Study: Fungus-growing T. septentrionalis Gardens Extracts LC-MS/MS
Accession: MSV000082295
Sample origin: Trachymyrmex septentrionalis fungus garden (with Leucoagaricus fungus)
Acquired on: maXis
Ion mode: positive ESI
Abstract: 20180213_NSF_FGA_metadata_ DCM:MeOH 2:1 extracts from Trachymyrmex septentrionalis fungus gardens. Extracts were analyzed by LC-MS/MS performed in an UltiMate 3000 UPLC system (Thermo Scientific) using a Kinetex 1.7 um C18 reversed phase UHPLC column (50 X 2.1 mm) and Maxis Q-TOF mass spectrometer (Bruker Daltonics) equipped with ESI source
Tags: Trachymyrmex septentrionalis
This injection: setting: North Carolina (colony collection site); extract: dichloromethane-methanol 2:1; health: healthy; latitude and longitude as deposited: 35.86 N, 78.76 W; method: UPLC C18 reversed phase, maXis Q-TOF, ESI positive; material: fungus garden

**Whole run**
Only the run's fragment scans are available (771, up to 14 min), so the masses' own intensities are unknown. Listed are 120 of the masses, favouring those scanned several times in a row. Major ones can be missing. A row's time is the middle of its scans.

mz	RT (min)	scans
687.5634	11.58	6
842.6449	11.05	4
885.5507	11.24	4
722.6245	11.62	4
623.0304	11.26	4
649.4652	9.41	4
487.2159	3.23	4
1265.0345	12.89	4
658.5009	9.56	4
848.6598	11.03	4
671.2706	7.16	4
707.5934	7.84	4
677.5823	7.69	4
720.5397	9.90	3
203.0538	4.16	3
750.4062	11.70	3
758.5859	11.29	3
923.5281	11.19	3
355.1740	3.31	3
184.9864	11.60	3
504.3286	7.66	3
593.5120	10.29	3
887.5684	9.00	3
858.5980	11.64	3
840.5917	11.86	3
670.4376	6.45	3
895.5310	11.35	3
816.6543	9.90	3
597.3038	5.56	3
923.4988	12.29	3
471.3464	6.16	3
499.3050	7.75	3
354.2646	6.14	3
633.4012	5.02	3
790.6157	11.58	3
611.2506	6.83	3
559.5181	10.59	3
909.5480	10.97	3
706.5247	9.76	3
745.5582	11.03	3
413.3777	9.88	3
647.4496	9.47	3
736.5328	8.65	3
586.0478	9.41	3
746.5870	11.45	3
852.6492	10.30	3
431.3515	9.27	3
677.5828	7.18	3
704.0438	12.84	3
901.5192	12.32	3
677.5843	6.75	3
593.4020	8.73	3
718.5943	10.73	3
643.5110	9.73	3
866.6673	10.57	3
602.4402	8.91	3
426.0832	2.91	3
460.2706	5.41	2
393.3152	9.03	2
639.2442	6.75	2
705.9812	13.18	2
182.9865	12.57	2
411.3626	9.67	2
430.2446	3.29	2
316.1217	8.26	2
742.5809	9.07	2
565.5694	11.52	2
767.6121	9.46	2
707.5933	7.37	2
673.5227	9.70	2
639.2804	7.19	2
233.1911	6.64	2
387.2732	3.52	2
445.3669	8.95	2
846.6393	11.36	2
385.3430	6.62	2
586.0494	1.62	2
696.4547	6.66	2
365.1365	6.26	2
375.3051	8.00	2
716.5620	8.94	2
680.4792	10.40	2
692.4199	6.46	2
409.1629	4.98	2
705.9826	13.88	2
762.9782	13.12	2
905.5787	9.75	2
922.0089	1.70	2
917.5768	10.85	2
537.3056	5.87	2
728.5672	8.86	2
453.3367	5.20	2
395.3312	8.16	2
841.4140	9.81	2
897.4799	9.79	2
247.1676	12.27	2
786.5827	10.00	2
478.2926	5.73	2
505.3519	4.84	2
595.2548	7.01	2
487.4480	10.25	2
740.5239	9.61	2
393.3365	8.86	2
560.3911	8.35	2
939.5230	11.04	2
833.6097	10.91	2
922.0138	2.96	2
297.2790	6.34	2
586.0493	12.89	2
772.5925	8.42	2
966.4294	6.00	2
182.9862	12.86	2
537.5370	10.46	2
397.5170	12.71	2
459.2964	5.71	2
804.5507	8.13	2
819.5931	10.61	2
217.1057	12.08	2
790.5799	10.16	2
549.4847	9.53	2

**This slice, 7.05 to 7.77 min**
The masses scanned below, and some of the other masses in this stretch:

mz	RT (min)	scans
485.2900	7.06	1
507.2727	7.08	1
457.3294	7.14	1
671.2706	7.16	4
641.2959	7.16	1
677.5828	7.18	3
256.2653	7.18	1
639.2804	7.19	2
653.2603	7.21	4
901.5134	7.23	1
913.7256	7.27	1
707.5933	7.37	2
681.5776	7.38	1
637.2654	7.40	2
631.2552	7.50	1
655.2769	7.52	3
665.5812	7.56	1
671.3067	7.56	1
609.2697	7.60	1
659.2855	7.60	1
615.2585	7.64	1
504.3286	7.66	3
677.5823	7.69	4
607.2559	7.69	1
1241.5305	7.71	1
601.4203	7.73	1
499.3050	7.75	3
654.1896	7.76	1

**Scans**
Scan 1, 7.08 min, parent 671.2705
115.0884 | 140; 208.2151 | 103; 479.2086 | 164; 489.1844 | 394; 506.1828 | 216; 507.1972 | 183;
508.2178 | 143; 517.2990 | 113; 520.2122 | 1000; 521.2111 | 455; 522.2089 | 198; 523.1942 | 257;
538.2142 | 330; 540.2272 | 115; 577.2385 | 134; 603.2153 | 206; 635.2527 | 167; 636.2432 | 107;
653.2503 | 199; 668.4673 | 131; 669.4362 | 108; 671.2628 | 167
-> Ion formula probably C36H39N4O9+. A better scan would help confirm this. Estimated probability 0.70.
Fragment ions: 635.2527 C36H35N4O7+ (loss of 2 H2O); 577.2385 C31H35N3O8+•; 538.2142 C35H28N3O3+; 522.2089 C29H32NO8+ (loss of C7H7N3O)

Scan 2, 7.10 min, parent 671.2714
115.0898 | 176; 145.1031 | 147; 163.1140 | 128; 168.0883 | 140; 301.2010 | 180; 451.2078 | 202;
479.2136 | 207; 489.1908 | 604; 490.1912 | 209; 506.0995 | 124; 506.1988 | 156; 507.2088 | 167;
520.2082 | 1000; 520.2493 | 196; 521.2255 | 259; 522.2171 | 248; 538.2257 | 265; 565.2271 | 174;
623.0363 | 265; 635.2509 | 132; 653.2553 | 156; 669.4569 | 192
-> Ion formula probably C36H39N4O9+. A better scan would help confirm this. Estimated probability 0.70.
Fragment ions: 635.2509 C36H35N4O7+ (loss of 2 H2O); 538.2257 C33H32NO6+ (loss of C3H7N3O3); 522.2171 C35H28N3O2+; 520.2493 C34H34NO4+ (loss of C2H5N3O5); 506.1988 C32H28NO5+ (loss of C4H11N3O4); 168.0883 C8H12N2O2+•

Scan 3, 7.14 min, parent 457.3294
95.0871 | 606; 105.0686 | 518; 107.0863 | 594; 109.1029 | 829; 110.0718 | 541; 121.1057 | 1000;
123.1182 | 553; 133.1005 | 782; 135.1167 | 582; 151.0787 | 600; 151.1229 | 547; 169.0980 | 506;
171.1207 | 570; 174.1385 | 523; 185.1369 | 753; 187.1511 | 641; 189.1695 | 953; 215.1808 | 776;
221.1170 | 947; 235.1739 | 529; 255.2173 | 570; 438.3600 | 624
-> Ion formula probably C29H45O4+.

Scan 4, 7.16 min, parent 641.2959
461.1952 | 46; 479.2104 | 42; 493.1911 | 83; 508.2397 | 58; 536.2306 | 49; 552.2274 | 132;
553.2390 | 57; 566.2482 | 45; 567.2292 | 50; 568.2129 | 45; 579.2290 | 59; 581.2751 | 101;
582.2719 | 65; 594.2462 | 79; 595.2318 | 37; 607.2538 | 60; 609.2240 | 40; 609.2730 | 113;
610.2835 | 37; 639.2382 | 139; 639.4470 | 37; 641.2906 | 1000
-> Losses from the precursor: CH4O to 609.2730, C2H4O2 to 581.2751. Formula: undetermined. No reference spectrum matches.

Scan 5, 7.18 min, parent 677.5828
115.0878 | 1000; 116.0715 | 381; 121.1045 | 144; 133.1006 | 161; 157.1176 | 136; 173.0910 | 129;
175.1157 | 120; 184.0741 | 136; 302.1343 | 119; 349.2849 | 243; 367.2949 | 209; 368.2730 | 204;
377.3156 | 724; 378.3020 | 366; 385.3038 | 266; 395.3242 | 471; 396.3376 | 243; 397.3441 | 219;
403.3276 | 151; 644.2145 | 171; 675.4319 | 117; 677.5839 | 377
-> By mass alone: 116.0715 C5H10NO2+, 115.0878 C5H11N2O+. Ranked ion formulas (unconfirmed): C41H77N2O5+ 0.10. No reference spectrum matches.

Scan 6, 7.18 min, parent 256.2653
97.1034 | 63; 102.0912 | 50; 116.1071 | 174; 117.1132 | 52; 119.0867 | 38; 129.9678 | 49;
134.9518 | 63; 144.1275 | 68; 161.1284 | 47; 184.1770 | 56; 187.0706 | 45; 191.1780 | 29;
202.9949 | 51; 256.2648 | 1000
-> Ion formula probably C16H34NO+. A better scan would help confirm this.

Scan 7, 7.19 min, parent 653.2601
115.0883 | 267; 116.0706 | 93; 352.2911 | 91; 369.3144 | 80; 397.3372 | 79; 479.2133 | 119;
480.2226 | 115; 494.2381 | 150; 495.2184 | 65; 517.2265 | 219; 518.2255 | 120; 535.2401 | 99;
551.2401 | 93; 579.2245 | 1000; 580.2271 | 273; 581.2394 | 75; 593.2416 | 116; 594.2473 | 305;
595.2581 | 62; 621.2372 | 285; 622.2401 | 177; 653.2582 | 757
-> Ion formula probably C36H37N4O8+. This ion alone may not settle the call. Estimated probability 0.69.
Fragment ions: 653.2582 C36H37N4O8+ (precursor); 622.2401 C35H34N4O7+•; 621.2372 C35H33N4O7+ (loss of CH4O); 595.2581 C34H35N4O6+ (loss of C2H2O2); 593.2416 C34H33N4O6+ (loss of C2H4O2); 581.2394 C33H33N4O6+ (loss of C3H4O2); 579.2245 C33H31N4O6+ (loss of C3H6O2); 518.2255 C29H32N3O6+ (loss of C7H5NO2); 116.0706 C5H10NO2+

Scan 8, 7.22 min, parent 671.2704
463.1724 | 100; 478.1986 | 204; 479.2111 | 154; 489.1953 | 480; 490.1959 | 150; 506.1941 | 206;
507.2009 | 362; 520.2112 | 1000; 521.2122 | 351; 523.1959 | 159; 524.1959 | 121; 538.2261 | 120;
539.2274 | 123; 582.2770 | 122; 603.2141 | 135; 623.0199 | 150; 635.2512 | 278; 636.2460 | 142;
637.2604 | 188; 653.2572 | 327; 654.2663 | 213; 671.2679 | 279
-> Ion formula probably C36H39N4O9+. Estimated probability 0.72.
Fragment ions: 671.2679 C36H39N4O9+ (precursor); 654.2663 C36H38N4O8+•; 653.2572 C36H37N4O8+ (loss of H2O); 635.2512 C36H35N4O7+ (loss of 2 H2O); 582.2770 C35H38N2O6+•; 538.2261 C33H32NO6+ (loss of C3H7N3O3)

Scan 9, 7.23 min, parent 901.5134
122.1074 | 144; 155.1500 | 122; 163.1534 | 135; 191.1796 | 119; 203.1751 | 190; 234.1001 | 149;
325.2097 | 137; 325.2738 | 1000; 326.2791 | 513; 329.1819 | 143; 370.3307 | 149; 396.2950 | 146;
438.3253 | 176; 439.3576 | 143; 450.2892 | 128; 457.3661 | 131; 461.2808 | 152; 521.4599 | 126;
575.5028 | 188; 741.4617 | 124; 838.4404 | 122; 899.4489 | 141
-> Ion formula probably C46H77O17+. Estimated probability 0.58.
Fragment ions: 575.5028 C37H67O4+; 521.4599 C33H61O4+; 461.2808 C34H37O+; 457.3661 C30H49O3+; 450.2892 C33H38O+•; 439.3576 C30H47O2+; 438.3253 C33H42+•; 329.1819 C13H29O9+; 325.2738 C20H37O3+; 191.1796 C14H23+
Ranked candidates for C46H76O17 [M+H]+: 15% CC1(C)CCC2(CO)C(O)CC3(C)C(=CCC4C5(C)CCC(OC6OCC(O)C(O)C6OC6OC(CO)C(O)C(O)C6OC6OCC(O)C(O)C6O)C(C)(CO)C5CCC43C)C2C1; 5% CC1(C)CC(O)C23COC4(CCC5C6(C)CCC(OC7OCC(OC8OC(CO)C(O)C(O)C8OC8OCC(O)C(O)C8O)C(O)C7O)C(C)(C)C6CCC5(C)C4(C)CC2O)C3C1; 80% none of these

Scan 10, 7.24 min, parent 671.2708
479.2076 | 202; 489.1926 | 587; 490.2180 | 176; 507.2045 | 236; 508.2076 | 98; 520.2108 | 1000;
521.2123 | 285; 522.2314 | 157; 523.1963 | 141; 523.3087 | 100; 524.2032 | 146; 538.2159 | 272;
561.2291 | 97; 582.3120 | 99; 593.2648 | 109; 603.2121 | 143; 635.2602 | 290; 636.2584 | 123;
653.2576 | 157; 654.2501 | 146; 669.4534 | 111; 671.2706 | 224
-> Ion formula probably C36H39N4O9+. A better scan would help confirm this. Estimated probability 0.71.
Fragment ions: 671.2706 C36H39N4O9+ (precursor); 654.2501 C36H36N3O9+ (loss of NH3); 653.2576 C36H37N4O8+ (loss of H2O); 636.2584 C36H36N4O7+•; 490.2180 C24H32N3O8+ (loss of C12H7NO)

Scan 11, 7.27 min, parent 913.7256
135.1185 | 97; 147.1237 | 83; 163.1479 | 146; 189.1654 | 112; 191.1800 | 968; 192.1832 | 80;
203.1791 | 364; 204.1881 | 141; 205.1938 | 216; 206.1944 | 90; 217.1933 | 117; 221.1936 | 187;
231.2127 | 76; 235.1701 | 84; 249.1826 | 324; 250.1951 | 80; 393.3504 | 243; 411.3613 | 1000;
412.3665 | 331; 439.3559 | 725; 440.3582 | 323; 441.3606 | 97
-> The ion is C60H97O6+. Estimated probability 0.96.
Fragment ions: 439.3559 C30H47O2+; 411.3613 C29H47O+; 393.3504 C29H45+; 235.1701 C15H23O2+; 231.2127 C17H27+; 205.1938 C15H25+; 204.1881 C15H24+•; 203.1791 C15H23+; 191.1800 C14H23+; 189.1654 C14H21+; 163.1479 C12H19+

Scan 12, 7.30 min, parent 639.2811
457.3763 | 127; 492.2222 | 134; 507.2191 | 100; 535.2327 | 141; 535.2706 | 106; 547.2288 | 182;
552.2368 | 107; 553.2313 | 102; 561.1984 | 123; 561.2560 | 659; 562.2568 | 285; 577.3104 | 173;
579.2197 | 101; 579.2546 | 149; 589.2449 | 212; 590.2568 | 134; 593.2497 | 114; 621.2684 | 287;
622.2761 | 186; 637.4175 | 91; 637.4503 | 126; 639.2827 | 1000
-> Ion formula probably C36H39N4O7+. Estimated probability 0.80.
Fragment ions: 639.2827 C36H39N4O7+ (precursor); 622.2761 C36H38N4O6+•; 621.2684 C36H37N4O6+ (loss of H2O); 593.2497 C35H35N3O6+•; 590.2568 C35H34N4O5+•; 589.2449 C35H33N4O5+; 579.2197 C33H31N4O6+ (loss of C3H8O); 561.2560 C32H37N2O7+ (loss of C4H2N2); 561.1984 C34H29N2O6+; 553.2313 C33H33N2O6+ (loss of C3H6N2O); 552.2368 C34H34NO6+ (loss of C2H5N3O); 547.2288 C30H33N3O7+•; 535.2327 C32H31N4O4+ (loss of C4H8O3)

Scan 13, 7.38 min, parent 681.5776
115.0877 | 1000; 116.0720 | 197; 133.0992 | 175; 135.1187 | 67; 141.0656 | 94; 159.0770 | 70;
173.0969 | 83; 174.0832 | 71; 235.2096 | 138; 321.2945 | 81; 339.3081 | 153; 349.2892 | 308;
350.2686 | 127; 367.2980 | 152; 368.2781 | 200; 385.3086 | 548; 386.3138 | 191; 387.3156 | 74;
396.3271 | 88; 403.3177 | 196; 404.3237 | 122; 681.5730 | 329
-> C40H77N2O6+; most likely C40H76N2O6 as [M+H]+. No structure assigned. A better scan would help confirm this. Estimated probability 0.74.
Fragment ions: 681.5730 C40H77N2O6+ (precursor); 403.3177 C21H43N2O5+; 385.3086 C21H41N2O4+; 368.2781 C21H38NO4+; 350.2686 C21H36NO3+; 349.2892 C26H37+; 173.0969 C12H13O+; 159.0770 C6H11N2O3+; 141.0656 C6H9N2O2+; 115.0877 C5H11N2O+
Ranked candidates for C40H76N2O6 [M+H]+: 28% CCCCCCCCCCCCCC(CC(=O)NC(CCCN)C(=O)O)OC(=O)C(O)CCCCCCCCC1CC1CCCCCC; 17% CCCCCCCCCCCCCC(CC(=O)NC(CCCN)C(=O)O)OC(=O)CC(O)CCCCCCCC1CC1CCCCCC; 55% none of these

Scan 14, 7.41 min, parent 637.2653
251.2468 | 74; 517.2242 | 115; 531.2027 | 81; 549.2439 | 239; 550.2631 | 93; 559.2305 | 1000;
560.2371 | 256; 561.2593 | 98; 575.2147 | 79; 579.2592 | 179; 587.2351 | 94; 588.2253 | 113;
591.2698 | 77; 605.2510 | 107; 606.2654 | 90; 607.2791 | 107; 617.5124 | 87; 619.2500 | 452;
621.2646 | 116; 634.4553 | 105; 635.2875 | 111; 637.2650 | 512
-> Ion formula probably C36H37N4O7+. Estimated probability 0.69.
Fragment ions: 637.2650 C36H37N4O7+ (precursor); 579.2592 C34H35N4O5+ (loss of C2H2O2); 575.2147 C35H31N2O6+ (loss of CH6N2O); 560.2371 C31H34N3O7+ (loss of C5H3N); 550.2631 C35H36NO5+ (loss of CHN3O2); 531.2027 C32H27N4O4+ (loss of C4H10O3)

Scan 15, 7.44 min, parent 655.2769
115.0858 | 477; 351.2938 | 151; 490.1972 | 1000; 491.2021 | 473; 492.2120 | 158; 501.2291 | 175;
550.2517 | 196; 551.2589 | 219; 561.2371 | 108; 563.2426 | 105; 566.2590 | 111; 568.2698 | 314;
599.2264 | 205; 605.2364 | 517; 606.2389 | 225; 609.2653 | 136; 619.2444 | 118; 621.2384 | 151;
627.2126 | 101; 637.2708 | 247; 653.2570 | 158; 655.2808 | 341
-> Ion formula probably C36H39N4O8+. Estimated probability 0.69. Likely class: Tetrapyrroles and derivatives.
Fragment ions: 655.2808 C36H39N4O8+ (precursor); 637.2708 C36H37N4O7+ (loss of H2O); 621.2384 C35H33N4O7+; 605.2364 C35H33N4O6+; 551.2589 C34H35N2O5+ (loss of C2H4N2O3); 550.2517 C30H36N3O7+ (loss of C6H3NO); 492.2120 C27H30N3O6+ (loss of C9H9NO2); 490.1972 C27H28N3O6+ (loss of C9H11NO2); 115.0858 C5H11N2O+

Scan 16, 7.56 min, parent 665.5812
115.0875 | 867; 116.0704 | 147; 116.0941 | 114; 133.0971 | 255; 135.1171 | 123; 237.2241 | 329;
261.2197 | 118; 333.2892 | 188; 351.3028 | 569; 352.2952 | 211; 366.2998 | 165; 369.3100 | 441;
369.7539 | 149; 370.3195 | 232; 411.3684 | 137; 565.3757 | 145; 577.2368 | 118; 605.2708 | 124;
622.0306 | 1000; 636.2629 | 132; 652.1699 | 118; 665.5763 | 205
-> Ion formula probably C40H77N2O5+. Estimated probability 0.58.
Fragment ions: 665.5763 C40H77N2O5+ (precursor); 369.3100 C21H41N2O3+; 366.2998 C22H40NO3+; 333.2892 C21H37N2O+; 261.2197 C18H29O+; 135.1171 C10H15+; 133.0971 C5H13N2O2+; 116.0704 C5H10NO2+; 115.0875 C5H11N2O+
Ranked candidates for C40H76N2O5 [M+H]+: 14% CCCCCCCCCC=CCCCCCCCC(=O)OC(CCCCCCCC)CCCCCCC(=O)NC(CCCN)C(=O)O; 7% CCCCCCCCCCCCCC(CC(=O)NC(CCCN)C(=O)O)OC(=O)CCCCCCCCCC1CC1CCCCCC; 79% none of these

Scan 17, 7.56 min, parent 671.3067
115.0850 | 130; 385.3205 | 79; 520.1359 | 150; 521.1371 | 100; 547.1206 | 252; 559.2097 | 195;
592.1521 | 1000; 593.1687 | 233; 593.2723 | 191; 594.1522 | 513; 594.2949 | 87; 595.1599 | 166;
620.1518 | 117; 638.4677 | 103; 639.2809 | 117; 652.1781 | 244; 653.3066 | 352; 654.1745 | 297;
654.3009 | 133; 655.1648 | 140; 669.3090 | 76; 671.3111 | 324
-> Losses from the precursor: CH4O to 639.2809. Formula: undetermined. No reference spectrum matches.

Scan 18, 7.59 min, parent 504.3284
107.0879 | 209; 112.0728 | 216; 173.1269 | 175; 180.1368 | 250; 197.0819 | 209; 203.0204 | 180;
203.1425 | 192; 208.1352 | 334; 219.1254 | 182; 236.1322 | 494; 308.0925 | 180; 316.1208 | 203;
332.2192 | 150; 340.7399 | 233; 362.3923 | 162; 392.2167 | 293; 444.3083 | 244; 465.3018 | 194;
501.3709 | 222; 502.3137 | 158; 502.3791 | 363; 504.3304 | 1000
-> The ion is C27H47NNaO6+. A better scan would help confirm this.

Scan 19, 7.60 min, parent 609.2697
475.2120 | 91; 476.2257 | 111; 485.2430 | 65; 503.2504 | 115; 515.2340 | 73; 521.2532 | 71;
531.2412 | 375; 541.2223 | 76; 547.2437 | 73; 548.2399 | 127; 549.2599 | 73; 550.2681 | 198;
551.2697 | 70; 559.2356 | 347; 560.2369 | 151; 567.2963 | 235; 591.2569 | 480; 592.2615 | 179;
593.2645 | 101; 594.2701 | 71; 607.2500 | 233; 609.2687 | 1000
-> Ion formula probably C35H37N4O6+. Estimated probability 0.61. Likely class: Tetrapyrroles and derivatives.
Fragment ions: 609.2687 C35H37N4O6+ (precursor); 591.2569 C35H35N4O5+ (loss of H2O); 559.2356 C34H31N4O4+; 550.2681 C34H36N3O4+ (loss of CHNO2); 549.2599 C34H35N3O4+•; 547.2437 C34H33N3O4+•; 541.2223 C34H29N4O3+; 531.2412 C33H31N4O3+ (loss of C2H6O3); 521.2532 C32H33N4O3+ (loss of C3H4O3); 515.2340 C34H31N2O3+ (loss of CH6N2O3); 476.2257 C32H30NO3+ (loss of C3H7N3O3)

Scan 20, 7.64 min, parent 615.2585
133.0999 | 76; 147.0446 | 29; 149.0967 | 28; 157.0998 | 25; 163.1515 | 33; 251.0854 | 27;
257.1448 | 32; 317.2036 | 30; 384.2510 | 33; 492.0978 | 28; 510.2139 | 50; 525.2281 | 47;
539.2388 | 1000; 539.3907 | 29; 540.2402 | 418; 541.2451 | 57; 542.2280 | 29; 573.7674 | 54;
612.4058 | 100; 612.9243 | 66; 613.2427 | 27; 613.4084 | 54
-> Ion formula probably C34H40NaO9+. Estimated probability 0.66.
Fragment ions: 539.2388 C32H36NaO6+ (loss of C2H4O3)
Ranked candidates for C34H40O9 [M+Na]+: 17% COc1cc(CC2CC#CC3CCCC34CCC(C4)Oc3cc(cc(O)c3O)C3CC(OC(=O)CO)CC2O3)ccc1O (in silico); 83% none of these

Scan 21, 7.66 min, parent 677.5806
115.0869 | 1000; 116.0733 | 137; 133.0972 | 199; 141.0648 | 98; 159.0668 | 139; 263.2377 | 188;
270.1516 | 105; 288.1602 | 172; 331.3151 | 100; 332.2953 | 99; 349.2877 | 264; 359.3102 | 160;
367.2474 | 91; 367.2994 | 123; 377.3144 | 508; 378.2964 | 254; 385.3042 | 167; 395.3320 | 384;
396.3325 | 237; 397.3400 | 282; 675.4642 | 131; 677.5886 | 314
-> By mass alone: 115.0869 C5H11N2O+. Formula: undetermined. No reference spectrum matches.

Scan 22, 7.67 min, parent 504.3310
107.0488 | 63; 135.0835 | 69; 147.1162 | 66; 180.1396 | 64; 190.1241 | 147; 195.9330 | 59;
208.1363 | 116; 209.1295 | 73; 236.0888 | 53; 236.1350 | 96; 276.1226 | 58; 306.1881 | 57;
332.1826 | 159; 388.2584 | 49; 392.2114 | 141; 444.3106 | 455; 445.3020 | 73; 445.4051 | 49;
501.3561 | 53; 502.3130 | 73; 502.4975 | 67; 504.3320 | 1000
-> Ion formula probably C29H46NO6+.

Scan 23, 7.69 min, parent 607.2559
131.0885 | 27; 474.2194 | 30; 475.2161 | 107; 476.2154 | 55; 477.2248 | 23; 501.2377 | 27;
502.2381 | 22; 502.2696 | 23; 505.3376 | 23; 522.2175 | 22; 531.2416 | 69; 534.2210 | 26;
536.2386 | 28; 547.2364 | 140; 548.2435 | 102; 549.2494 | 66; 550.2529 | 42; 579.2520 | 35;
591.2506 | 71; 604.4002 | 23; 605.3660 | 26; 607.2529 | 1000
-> Losses from the precursor: C2H4O2 to 547.2364, C5H8O4 to 475.2161. Formula: undetermined. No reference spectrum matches.

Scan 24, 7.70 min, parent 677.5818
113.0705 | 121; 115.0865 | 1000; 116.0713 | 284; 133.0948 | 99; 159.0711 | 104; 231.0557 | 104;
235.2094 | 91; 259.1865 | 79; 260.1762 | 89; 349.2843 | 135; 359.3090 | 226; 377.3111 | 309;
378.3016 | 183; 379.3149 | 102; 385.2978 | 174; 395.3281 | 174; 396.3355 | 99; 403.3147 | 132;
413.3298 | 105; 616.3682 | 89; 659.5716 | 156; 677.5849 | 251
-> Losses from the precursor: H2O to 659.5716. By mass alone: 116.0713 C5H10NO2+, 115.0865 C5H11N2O+. Ranked ion formulas (unconfirmed): C41H77N2O5+ 0.31. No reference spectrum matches.

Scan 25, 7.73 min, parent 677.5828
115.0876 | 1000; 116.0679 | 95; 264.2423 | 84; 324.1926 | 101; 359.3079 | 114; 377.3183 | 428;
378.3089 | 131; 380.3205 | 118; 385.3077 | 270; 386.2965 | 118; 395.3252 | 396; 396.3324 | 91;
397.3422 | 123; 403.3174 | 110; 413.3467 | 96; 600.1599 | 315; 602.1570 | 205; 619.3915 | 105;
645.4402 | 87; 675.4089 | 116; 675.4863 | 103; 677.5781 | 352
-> By mass alone: 115.0876 C5H11N2O+. Formula: undetermined. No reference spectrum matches.

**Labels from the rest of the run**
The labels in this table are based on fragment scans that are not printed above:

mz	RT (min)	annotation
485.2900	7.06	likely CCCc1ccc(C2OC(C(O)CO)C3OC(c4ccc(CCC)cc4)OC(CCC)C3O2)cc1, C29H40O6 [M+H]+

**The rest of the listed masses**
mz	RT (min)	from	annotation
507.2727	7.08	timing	probably [M+Na]+ of the molecule that gives 485.2900 (C29H40O6)
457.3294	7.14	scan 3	tentatively C29H45O4+
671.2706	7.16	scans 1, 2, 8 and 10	tentatively C36H39N4O9+
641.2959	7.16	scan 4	unknown
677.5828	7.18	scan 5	unknown
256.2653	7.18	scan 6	tentatively C16H34NO+
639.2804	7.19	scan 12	tentatively C36H39N4O7+
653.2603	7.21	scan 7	tentatively C36H37N4O8+
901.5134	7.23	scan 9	tentatively C46H77O17+
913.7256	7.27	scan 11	C60H97O6+
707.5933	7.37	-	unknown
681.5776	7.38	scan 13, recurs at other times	probably C40H76N2O6 [M+H]+ (perhaps background, or a peak's tail)
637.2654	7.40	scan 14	tentatively C36H37N4O7+
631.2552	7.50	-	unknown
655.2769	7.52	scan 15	tentatively C36H39N4O8+
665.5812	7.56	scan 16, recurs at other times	tentatively C40H77N2O5+ (perhaps background, or a peak's tail)
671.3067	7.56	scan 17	unknown
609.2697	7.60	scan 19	tentatively C35H37N4O6+
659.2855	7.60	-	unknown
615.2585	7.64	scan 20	tentatively C34H40NaO9+
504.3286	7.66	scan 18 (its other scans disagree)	probably C27H47NNaO6+
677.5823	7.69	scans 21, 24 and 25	unknown
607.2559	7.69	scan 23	unknown
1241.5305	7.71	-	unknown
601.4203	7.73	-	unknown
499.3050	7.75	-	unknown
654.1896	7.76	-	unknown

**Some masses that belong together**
- At 7.06 min, 2 masses probably come from one molecule, likely CCCc1ccc(C2OC(C(O)CO)C3OC(c4ccc(CCC)cc4)OC(CCC)C3O2)cc1 (C29H40O6): 485.2900 [M+H]+ and 507.2727 [M+Na]+.